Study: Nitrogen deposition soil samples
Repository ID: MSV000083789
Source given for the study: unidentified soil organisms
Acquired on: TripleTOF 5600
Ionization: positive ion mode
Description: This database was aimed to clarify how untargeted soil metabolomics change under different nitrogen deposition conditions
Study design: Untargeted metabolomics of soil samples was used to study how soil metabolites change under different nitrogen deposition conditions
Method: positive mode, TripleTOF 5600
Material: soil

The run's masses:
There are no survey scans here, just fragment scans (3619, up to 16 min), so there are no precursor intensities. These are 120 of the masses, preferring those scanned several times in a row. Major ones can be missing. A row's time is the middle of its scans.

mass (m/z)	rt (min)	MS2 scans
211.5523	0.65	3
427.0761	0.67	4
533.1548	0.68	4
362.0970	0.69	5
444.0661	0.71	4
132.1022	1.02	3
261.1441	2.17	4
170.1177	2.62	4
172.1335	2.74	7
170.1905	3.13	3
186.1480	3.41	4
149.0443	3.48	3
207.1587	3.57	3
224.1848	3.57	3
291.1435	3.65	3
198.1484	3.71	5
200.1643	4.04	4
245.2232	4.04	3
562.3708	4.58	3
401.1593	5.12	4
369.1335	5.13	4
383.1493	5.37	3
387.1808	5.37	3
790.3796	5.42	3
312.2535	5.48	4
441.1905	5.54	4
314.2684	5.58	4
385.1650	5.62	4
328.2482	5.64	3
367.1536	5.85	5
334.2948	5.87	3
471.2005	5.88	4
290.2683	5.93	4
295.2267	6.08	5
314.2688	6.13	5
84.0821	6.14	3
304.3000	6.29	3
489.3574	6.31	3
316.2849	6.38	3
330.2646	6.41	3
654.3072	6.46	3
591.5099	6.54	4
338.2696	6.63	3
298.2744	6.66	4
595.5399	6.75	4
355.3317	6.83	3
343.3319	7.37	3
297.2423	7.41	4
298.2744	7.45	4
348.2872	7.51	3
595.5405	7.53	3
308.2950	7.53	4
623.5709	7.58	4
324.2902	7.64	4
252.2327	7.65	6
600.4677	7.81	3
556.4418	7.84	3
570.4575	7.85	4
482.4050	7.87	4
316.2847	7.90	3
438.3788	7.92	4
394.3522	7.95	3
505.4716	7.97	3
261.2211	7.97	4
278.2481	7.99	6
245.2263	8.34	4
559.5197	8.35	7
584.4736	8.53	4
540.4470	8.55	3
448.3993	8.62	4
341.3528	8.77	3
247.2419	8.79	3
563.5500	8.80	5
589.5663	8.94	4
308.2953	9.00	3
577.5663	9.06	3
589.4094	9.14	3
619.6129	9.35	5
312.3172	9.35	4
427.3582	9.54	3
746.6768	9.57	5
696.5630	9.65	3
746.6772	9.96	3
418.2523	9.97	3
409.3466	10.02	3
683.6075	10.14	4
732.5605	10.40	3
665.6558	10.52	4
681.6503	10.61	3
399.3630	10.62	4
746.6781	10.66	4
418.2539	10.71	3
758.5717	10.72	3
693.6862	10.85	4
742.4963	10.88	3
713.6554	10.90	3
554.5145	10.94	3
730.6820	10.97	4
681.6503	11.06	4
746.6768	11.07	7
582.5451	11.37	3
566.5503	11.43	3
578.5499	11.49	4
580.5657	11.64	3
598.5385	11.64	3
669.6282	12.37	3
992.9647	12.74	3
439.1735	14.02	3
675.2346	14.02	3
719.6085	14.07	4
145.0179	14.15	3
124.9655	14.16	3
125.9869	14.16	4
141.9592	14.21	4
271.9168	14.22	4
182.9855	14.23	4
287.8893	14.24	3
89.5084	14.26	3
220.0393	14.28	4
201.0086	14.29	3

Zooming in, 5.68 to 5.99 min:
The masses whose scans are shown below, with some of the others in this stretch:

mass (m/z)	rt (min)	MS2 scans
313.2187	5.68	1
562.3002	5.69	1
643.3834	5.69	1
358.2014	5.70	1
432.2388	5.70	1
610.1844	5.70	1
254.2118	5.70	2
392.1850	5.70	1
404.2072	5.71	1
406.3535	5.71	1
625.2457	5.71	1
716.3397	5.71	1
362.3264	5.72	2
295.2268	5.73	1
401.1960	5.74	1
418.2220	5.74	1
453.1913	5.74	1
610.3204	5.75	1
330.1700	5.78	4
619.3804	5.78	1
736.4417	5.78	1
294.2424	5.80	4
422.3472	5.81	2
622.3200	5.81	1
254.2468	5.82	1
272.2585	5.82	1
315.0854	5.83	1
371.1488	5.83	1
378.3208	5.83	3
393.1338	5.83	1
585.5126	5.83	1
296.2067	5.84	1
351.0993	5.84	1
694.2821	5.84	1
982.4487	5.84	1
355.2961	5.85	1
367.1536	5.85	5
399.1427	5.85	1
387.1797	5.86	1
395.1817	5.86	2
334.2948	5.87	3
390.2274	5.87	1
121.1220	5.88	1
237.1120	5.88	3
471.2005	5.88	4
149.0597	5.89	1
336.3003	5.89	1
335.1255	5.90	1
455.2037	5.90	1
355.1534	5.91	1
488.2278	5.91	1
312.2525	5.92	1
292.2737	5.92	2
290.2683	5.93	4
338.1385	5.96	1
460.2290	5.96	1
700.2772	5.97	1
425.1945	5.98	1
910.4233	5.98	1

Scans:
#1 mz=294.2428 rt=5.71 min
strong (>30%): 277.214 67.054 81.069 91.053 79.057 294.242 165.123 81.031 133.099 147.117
The ion is C18H32NO2+. This scan alone may not settle the call.

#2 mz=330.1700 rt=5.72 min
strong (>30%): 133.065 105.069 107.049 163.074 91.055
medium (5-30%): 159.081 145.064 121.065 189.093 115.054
Level 3: C19H20O4 | [M+NH4]+ | 2,2`-{Methylenebis[(4,1-phenylene)oxymethylene]}bis(oxirane) or isomer | c1(Cc2ccc(OCC3CO3)cc2)ccc(OCC2CO2)cc1.
Fragment ions: 159.081 = C11H11O+ (C8H13NO3 lost); 133.065 = C9H9O+ (C10H15NO3 lost); 121.065 = C8H9O+; 115.054 = C9H7+; 107.049 = C7H7O+; 91.055 = C7H7+

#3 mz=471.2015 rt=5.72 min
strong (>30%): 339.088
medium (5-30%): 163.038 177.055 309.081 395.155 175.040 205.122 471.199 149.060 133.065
Tentative composition C26H31O8+.
Fragment ions: 471.199 = C26H31O8+ precursor; 339.088 = C19H15O6+ (C7H16O2 lost); 205.122 = C13H17O2+; 177.055 = C10H9O3+; 175.040 = C10H7O3+; 163.038 = C9H7O3+; 149.060 = C9H9O2+; 133.065 = C9H9O+

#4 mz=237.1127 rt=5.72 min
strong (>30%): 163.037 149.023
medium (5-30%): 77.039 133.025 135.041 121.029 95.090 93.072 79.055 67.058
The ion is C13H17O4+. This scan alone may not settle the call. Some main peaks are unassigned, so the spectrum may be mixed.

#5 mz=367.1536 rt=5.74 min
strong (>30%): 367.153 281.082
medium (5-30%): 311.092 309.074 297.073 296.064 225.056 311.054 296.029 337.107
Tentative composition C22H23O5+. This scan alone may not settle the call.
Fragment ions: 367.153 = C22H23O5+ precursor; 337.107 = C20H17O5+ (C2H6 lost); 311.092 = C18H15O5+ (C4H8 lost); 309.074 = C18H13O5+ (C4H10 lost); 281.082 = C17H13O4+ (C5H10O lost); 225.056 = C14H9O3+ (C8H14O2 lost)

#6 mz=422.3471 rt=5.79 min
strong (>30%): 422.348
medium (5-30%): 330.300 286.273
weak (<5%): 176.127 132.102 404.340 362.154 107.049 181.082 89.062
The ion is C22H48NO6+.
Possible structures for C22H48NO6 [M]+ (probability): CCCCCCCCCCCC[N+](CCOCCO)(CC(O)CO)CC(O)CO (in silico): 0.16; none of these: 0.84
Fragment ions: 422.348 = C22H48NO6+ precursor; 404.340 = C22H46NO5+ (H2O lost); 330.300 = C19H40NO3+ (C3H8O3 lost); 286.273 = C17H36NO2+ (C5H12O4 lost); 132.102 = C6H14NO2+; 107.049 = C7H7O+

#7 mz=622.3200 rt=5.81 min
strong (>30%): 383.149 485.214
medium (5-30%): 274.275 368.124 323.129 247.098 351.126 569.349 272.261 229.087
Tentative composition C32H48NO11+. Some main peaks are unassigned, so the spectrum may be mixed.

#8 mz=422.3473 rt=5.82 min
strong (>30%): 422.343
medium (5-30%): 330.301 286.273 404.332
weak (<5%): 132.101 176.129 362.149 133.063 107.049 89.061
Low-mass fragments fit 89.061 C4H9O2+. No confident formula. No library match.

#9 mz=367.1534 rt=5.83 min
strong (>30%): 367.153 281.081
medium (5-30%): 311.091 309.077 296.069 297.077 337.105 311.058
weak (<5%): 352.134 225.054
Ion C22H23O5+, likely [M+H]+ of C22H22O5; structure open.
Fragment ions: 367.153 = C22H23O5+ precursor; 311.091 = C18H15O5+ (C4H8 lost); 309.077 = C18H13O5+ (C4H10 lost); 297.077 = C17H13O5+ (C5H10 lost); 296.069 = C17H12O5+•; 281.081 = C17H13O4+ (C5H10O lost); 225.054 = C14H9O3+ (C8H14O2 lost)

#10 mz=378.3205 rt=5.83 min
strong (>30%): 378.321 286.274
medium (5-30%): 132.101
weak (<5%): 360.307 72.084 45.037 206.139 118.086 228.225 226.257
Ion C20H44NO5+, likely [M]+ of C20H44NO5; structure open. This scan alone may not settle the call.
Possible structures for C20H44NO5 [M]+ (probability): CCCCCCCCCCCC[N+](CCO)(CC(O)CO)CC(O)CO (in silico): 0.13; none of these: 0.87
Fragment ions: 378.321 = C20H44NO5+ precursor; 286.274 = C17H36NO2+ (C3H8O3 lost); 132.101 = C6H14NO2+

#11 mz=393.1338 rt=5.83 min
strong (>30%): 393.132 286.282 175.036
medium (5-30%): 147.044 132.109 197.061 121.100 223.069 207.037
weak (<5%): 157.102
Tentative composition C21H22NaO6+. This ion alone may not settle the call.

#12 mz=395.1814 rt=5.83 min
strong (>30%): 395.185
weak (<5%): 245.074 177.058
The ion is C22H28NaO5+. This ion alone may not settle the call.

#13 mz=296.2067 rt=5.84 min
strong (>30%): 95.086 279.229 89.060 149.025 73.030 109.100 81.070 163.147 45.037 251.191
Low-mass fragments fit 95.086 C7H11+, 89.060 C4H9O2+, 81.070 C6H9+, 73.030 C3H5O2+. No confident formula. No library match.

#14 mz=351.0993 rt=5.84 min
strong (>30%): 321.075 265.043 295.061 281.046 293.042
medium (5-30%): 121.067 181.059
The ion is C19H20KO4+. This ion alone may not settle the call.

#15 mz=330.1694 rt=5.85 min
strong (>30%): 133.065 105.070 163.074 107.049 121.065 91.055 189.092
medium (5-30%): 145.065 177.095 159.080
[M+NH4]+ of C19H20O4; a weak lead is c1cc(OCC2CO2)ccc1Cc1ccc(OCC2CO2)cc1 or something close to it. Class: Benzene and substituted derivatives.
Possible structures for C19H20O4 [M+NH4]+ (probability): c1cc(OCC2CO2)ccc1Cc1ccc(OCC2CO2)cc1: 0.30; c1ccc(OCC2CO2)c(Cc2ccccc2OCC2CO2)c1: 0.12; c1ccc(OCC2CO2)c(Cc2ccc(OCC3CO3)cc2)c1: 0.07; none of these: 0.51
Fragment ions: 189.092 = C12H13O2+ (C7H11NO2 lost); 159.080 = C11H11O+ (C8H13NO3 lost); 145.065 = C10H9O+ (C9H15NO3 lost); 133.065 = C9H9O+ (C10H15NO3 lost); 121.065 = C8H9O+; 107.049 = C7H7O+; 105.070 = C8H9+; 91.055 = C7H7+

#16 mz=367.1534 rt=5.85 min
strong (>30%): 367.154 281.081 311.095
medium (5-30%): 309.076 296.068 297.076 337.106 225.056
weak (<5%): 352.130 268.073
Ion C22H23O5+, likely [M+H]+ of C22H22O5; structure open.
Fragment ions: 367.154 = C22H23O5+ precursor; 337.106 = C20H17O5+ (C2H6 lost); 309.076 = C18H13O5+ (C4H10 lost); 297.076 = C17H13O5+ (C5H10 lost); 296.068 = C17H12O5+•; 281.081 = C17H13O4+ (C5H10O lost); 225.056 = C14H9O3+ (C8H14O2 lost)

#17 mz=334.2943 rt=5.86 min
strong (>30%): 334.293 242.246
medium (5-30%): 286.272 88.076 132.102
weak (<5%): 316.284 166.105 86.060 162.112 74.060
Low-mass fragments fit 88.076 C4H10NO+, 86.060 C4H8NO+. No confident formula. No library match.

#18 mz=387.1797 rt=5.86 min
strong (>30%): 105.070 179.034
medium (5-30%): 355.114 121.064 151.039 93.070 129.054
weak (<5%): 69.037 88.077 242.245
Ion C22H27O6+, likely [M+H]+ of C22H26O6; structure open.
Possible structures for C22H26O6 [M+H]+ (probability): Cc1ccc(C2OC3COC(c4ccc(C)cc4)OC3C(C(O)CO)O2)cc1: 0.44; Cc1ccc(C2OC3COC(c4ccccc4C)OC3C(C(O)CO)O2)cc1: 0.08; Cc1cccc(C2OC3COC(c4cccc(C)c4)OC3C(C(O)CO)O2)c1: 0.08; none of these: 0.40
Fragment ions: 179.034 = C9H7O4+; 151.039 = C8H7O3+; 129.054 = C6H9O3+; 105.070 = C8H9+; 93.070 = C7H9+

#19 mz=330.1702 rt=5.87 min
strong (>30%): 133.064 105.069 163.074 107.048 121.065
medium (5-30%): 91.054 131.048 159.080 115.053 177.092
[M+NH4]+ of C19H20O4; a weak lead is c1cc(OCC2CO2)ccc1Cc1ccc(OCC2CO2)cc1 or something close to it. Class: Benzene and substituted derivatives.
Possible structures for C19H20O4 [M+NH4]+ (probability): c1cc(OCC2CO2)ccc1Cc1ccc(OCC2CO2)cc1: 0.30; c1ccc(OCC2CO2)c(Cc2ccccc2OCC2CO2)c1: 0.12; c1ccc(OCC2CO2)c(Cc2ccc(OCC3CO3)cc2)c1: 0.07; none of these: 0.51
Fragment ions: 159.080 = C11H11O+ (C8H13NO3 lost); 133.064 = C9H9O+ (C10H15NO3 lost); 131.048 = C9H7O+ (C10H17NO3 lost); 121.065 = C8H9O+; 105.069 = C8H9+; 91.054 = C7H7+

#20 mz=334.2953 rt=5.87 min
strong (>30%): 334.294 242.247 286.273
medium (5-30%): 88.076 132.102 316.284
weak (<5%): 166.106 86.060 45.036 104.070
The ion is C18H40NO4+. Class: Organonitrogen compounds.
Fragment ions: 334.294 = C18H40NO4+ precursor; 316.284 = C18H38NO3+ (H2O lost); 286.273 = C17H36NO2+ (CH4O2 lost); 242.247 = C15H32NO+ (C3H8O3 lost); 132.102 = C6H14NO2+; 104.070 = C4H10NO2+; 88.076 = C4H10NO+; 86.060 = C4H8NO+

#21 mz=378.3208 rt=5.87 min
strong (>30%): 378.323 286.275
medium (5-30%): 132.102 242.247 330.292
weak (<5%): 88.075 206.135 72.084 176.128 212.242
The ion is C20H44NO5+. This scan alone may not settle the call.
Possible structures for C20H44NO5 [M]+ (probability): CCCCCCCCCCCC[N+](CCO)(CC(O)CO)CC(O)CO (in silico): 0.16; none of these: 0.84
Fragment ions: 378.323 = C20H44NO5+ precursor; 286.275 = C17H36NO2+ (C3H8O3 lost); 242.247 = C15H32NO+ (C5H12O4 lost); 176.128 = C8H18NO3+; 132.102 = C6H14NO2+; 88.075 = C4H10NO+

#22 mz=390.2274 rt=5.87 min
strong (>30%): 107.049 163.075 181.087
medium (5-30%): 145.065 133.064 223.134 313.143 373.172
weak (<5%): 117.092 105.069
Ion C22H32NO5+, likely [M+NH4]+ of C22H28O5; structure open.
Possible structures for C22H28O5 [M+NH4]+ (probability): CC(C)OCC(O)COc1ccc(Cc2ccc(OCC3CO3)cc2)cc1 (in silico): 0.16; none of these: 0.84
Fragment ions: 313.143 = C19H21O4+; 223.134 = C13H19O3+ (C9H13NO2 lost); 181.087 = C10H13O3+; 163.075 = C10H11O2+; 145.065 = C10H9O+; 133.064 = C9H9O+; 107.049 = C7H7O+; 105.069 = C8H9+

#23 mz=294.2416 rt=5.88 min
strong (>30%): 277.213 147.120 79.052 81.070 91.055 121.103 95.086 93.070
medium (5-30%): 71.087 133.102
Tentative composition C18H32NO2+.
Fragment ions: 133.102 = C10H13+ (C8H19NO2 lost); 95.086 = C7H11+ (C11H21NO2 lost); 93.070 = C7H9+; 91.055 = C7H7+; 81.070 = C6H9+; 71.087 = C5H11+

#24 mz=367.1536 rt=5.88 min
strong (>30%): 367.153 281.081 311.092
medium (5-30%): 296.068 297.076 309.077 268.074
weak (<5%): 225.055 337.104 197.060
Ion C22H23O5+, likely [M+H]+ of C22H22O5; structure open.
Fragment ions: 367.153 = C22H23O5+ precursor; 311.092 = C18H15O5+ (C4H8 lost); 309.077 = C18H13O5+ (C4H10 lost); 297.076 = C17H13O5+ (C5H10 lost); 296.068 = C17H12O5+•; 281.081 = C17H13O4+ (C5H10O lost); 268.074 = C16H12O4+•; 225.055 = C14H9O3+ (C8H14O2 lost); 197.060 = C13H9O2+ (C9H14O3 lost)

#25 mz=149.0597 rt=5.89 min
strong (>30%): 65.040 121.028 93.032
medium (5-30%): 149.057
The ion is C9H9O2+. This scan alone may not settle the call.

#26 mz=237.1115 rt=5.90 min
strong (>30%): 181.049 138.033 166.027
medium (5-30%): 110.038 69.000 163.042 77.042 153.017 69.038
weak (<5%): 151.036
Tentative composition C13H17O4+. This scan alone may not settle the call.
Possible structures for C13H16O4 [M+H]+ (probability): Butyl methyl phthalate, CCCCOC(=O)c1ccccc1C(=O)OC: 0.18; none of these: 0.82
Fragment ions: 181.049 = C9H9O4+ (C4H8 lost); 166.027 = C8H6O4+•

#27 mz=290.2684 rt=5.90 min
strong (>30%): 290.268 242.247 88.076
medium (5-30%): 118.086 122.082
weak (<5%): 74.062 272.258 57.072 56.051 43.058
Ion C16H36NO3+, likely [M+H]+ of C16H35NO3; structure open.
Possible structures for C16H35NO3 [M+H]+ (probability): N,N-bis(2-hydroxyethyl)dodecan-1-amine oxide, CCCCCCCCCCCC[N+]([O-])(CCO)CCO: 0.49; none of these: 0.51
Fragment ions: 290.268 = C16H36NO3+ precursor; 272.258 = C16H34NO2+ (H2O lost); 242.247 = C15H32NO+ (CH4O2 lost); 122.082 = C4H12NO3+ (C12H24 lost); 118.086 = C5H12NO2+ (C11H24O lost); 88.076 = C4H10NO+

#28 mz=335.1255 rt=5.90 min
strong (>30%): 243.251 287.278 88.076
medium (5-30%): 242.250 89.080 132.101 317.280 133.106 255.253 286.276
The ion is C19H20NaO4+. This ion alone may not settle the call.

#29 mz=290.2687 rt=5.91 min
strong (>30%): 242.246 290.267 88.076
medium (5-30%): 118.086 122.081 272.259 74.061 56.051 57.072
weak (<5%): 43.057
Ion C16H36NO3+, likely [M+H]+ of C16H35NO3; structure open.

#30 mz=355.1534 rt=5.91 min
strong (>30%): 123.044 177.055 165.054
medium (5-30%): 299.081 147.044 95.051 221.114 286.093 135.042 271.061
Ion C21H23O5+, likely [M+H]+ of C21H22O5; structure open.
Fragment ions: 271.061 = C15H11O5+ (C6H12 lost); 177.055 = C10H9O3+ (C11H14O2 lost); 165.054 = C9H9O3+ (C12H14O2 lost); 147.044 = C9H7O2+; 123.044 = C7H7O2+

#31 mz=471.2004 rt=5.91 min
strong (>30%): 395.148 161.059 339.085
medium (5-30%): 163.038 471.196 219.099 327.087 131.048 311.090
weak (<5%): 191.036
The ion is C26H31O8+. This ion alone may not settle the call.
Fragment ions: 395.148 = C23H23O6+ (C3H8O2 lost); 339.085 = C19H15O6+ (C7H16O2 lost); 327.087 = C18H15O6+ (C8H16O2 lost); 311.090 = C18H15O5+ (C8H16O3 lost); 163.038 = C9H7O3+

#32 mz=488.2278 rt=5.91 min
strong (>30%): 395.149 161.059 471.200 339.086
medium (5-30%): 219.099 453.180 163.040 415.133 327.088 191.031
Ion C26H34NO8+, likely [M+NH4]+ of C26H30O8; structure open.
Fragment ions: 471.200 = C26H31O8+ (NH3 lost); 395.149 = C23H23O6+; 327.088 = C18H15O6+ (C8H19NO2 lost); 163.040 = C9H7O3+

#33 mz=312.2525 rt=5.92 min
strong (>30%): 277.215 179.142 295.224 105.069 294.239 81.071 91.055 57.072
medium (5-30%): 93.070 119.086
Appears at about the same time as scan 27, and together they fit one molecule, C16H35NO3, as [M+H]+ there and [M+Na]+ here. From this scan alone: The ion is C18H34NO3+. This ion alone may not settle the call.

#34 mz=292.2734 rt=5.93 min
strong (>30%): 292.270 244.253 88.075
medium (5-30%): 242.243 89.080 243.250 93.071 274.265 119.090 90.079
Low-mass fragments fit 88.075 C4H10NO+. No confident formula. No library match.

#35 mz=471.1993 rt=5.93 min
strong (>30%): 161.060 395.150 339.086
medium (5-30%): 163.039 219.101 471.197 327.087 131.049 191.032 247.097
Elutes with scan 32, and together they fit one molecule, C26H30O8, as [M+NH4]+ there and [M+H]+ here. The ion is then C26H31O8+.
Fragment ions: 471.197 = C26H31O8+ precursor; 395.150 = C23H23O6+ (C3H8O2 lost); 339.086 = C19H15O6+ (C7H16O2 lost); 327.087 = C18H15O6+ (C8H16O2 lost); 247.097 = C14H15O4+; 219.101 = C13H15O3+; 163.039 = C9H7O3+; 161.060 = C10H9O2+; 131.049 = C9H7O+

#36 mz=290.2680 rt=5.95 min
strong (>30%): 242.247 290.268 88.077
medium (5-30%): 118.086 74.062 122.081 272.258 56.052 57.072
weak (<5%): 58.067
[M+H]+ of C16H35NO3; a weak lead is N,N-bis(2-hydroxyethyl)dodecan-1-amine oxide, CCCCCCCCCCCC[N+]([O-])(CCO)CCO or something close to it.
Fragment ions: 290.268 = C16H36NO3+ precursor; 272.258 = C16H34NO2+ (H2O lost); 242.247 = C15H32NO+ (CH4O2 lost); 122.081 = C4H12NO3+ (C12H24 lost); 118.086 = C5H12NO2+ (C11H24O lost); 88.077 = C4H10NO+

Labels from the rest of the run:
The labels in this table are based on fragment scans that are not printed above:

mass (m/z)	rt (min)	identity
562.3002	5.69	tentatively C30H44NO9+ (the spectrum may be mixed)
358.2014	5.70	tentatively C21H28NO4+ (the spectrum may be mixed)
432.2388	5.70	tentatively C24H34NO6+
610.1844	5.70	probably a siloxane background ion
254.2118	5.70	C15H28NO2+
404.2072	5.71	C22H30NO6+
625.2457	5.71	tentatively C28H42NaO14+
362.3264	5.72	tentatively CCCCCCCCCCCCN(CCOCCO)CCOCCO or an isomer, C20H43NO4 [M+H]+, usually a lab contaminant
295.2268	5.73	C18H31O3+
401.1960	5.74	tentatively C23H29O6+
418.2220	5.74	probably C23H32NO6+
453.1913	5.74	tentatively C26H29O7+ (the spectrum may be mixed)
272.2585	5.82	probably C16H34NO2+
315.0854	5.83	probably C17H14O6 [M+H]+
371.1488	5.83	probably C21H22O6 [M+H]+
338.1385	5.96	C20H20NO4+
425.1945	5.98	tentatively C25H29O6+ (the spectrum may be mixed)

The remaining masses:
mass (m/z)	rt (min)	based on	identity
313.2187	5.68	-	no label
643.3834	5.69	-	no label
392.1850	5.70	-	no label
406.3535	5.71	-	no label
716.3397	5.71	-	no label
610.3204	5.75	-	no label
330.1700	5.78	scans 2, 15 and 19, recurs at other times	tentatively 2,2`-{Methylenebis[(4,1-phenylene)oxymethylene]}bis(oxirane) or an isomer, C19H20O4 [M+NH4]+, usually a lab contaminant (perhaps background, or a peak's tail)
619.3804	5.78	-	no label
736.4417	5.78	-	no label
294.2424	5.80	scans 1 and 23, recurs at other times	probably C18H32NO2+ (perhaps background, or a peak's tail)
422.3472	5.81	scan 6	C22H48NO6+
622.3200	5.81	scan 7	tentatively C32H48NO11+ (the spectrum may be mixed)
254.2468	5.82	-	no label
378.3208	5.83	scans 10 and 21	probably C20H44NO5 [M]+
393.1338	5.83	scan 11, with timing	probably [M+Na]+ of the molecule that gives 371.1488 (C21H22O6)
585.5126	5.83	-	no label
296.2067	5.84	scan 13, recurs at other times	no label (perhaps background, or a peak's tail)
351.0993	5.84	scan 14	probably C19H20KO4+
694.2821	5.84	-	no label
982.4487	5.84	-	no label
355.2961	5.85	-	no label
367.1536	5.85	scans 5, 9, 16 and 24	probably C22H22O5 [M+H]+
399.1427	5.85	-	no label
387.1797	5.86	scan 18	probably C22H26O6 [M+H]+
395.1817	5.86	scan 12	probably C22H28NaO5+
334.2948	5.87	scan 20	C18H40NO4+
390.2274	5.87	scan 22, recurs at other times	probably C22H28O5 [M+NH4]+ (perhaps background, or a peak's tail)
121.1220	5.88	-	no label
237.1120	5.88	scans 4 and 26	probably C13H17O4+ (the spectrum may be mixed)
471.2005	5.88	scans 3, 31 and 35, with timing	probably [M+H]+ of the molecule that gives 488.2278 (C26H30O8)
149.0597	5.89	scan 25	probably C9H9O2+
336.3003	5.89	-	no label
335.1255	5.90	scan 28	probably C19H20NaO4+
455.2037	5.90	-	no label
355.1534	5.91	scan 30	probably C21H22O5 [M+H]+
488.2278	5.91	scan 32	probably C26H30O8 [M+NH4]+
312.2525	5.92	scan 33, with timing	probably C18H34NO3+, though it may just be [M+Na]+ of the molecule that gives 290.2683 (tentatively N,N-bis(2-hydroxyethyl)dodecan-1-amine oxide or an isomer), usually a lab contaminant
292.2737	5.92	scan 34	no label
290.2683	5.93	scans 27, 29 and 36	tentatively N,N-bis(2-hydroxyethyl)dodecan-1-amine oxide or an isomer, C16H35NO3 [M+H]+, usually a lab contaminant
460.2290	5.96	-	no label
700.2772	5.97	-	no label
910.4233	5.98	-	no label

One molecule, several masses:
- At 5.83 min, 2 masses probably come from one molecule, C21H22O6: 371.1488 [M+H]+ and 393.1338 [M+Na]+.
- At 5.91 min, 2 masses probably come from one molecule, C26H30O8: 488.2278 [M+NH4]+ and 471.2005 [M+H]+.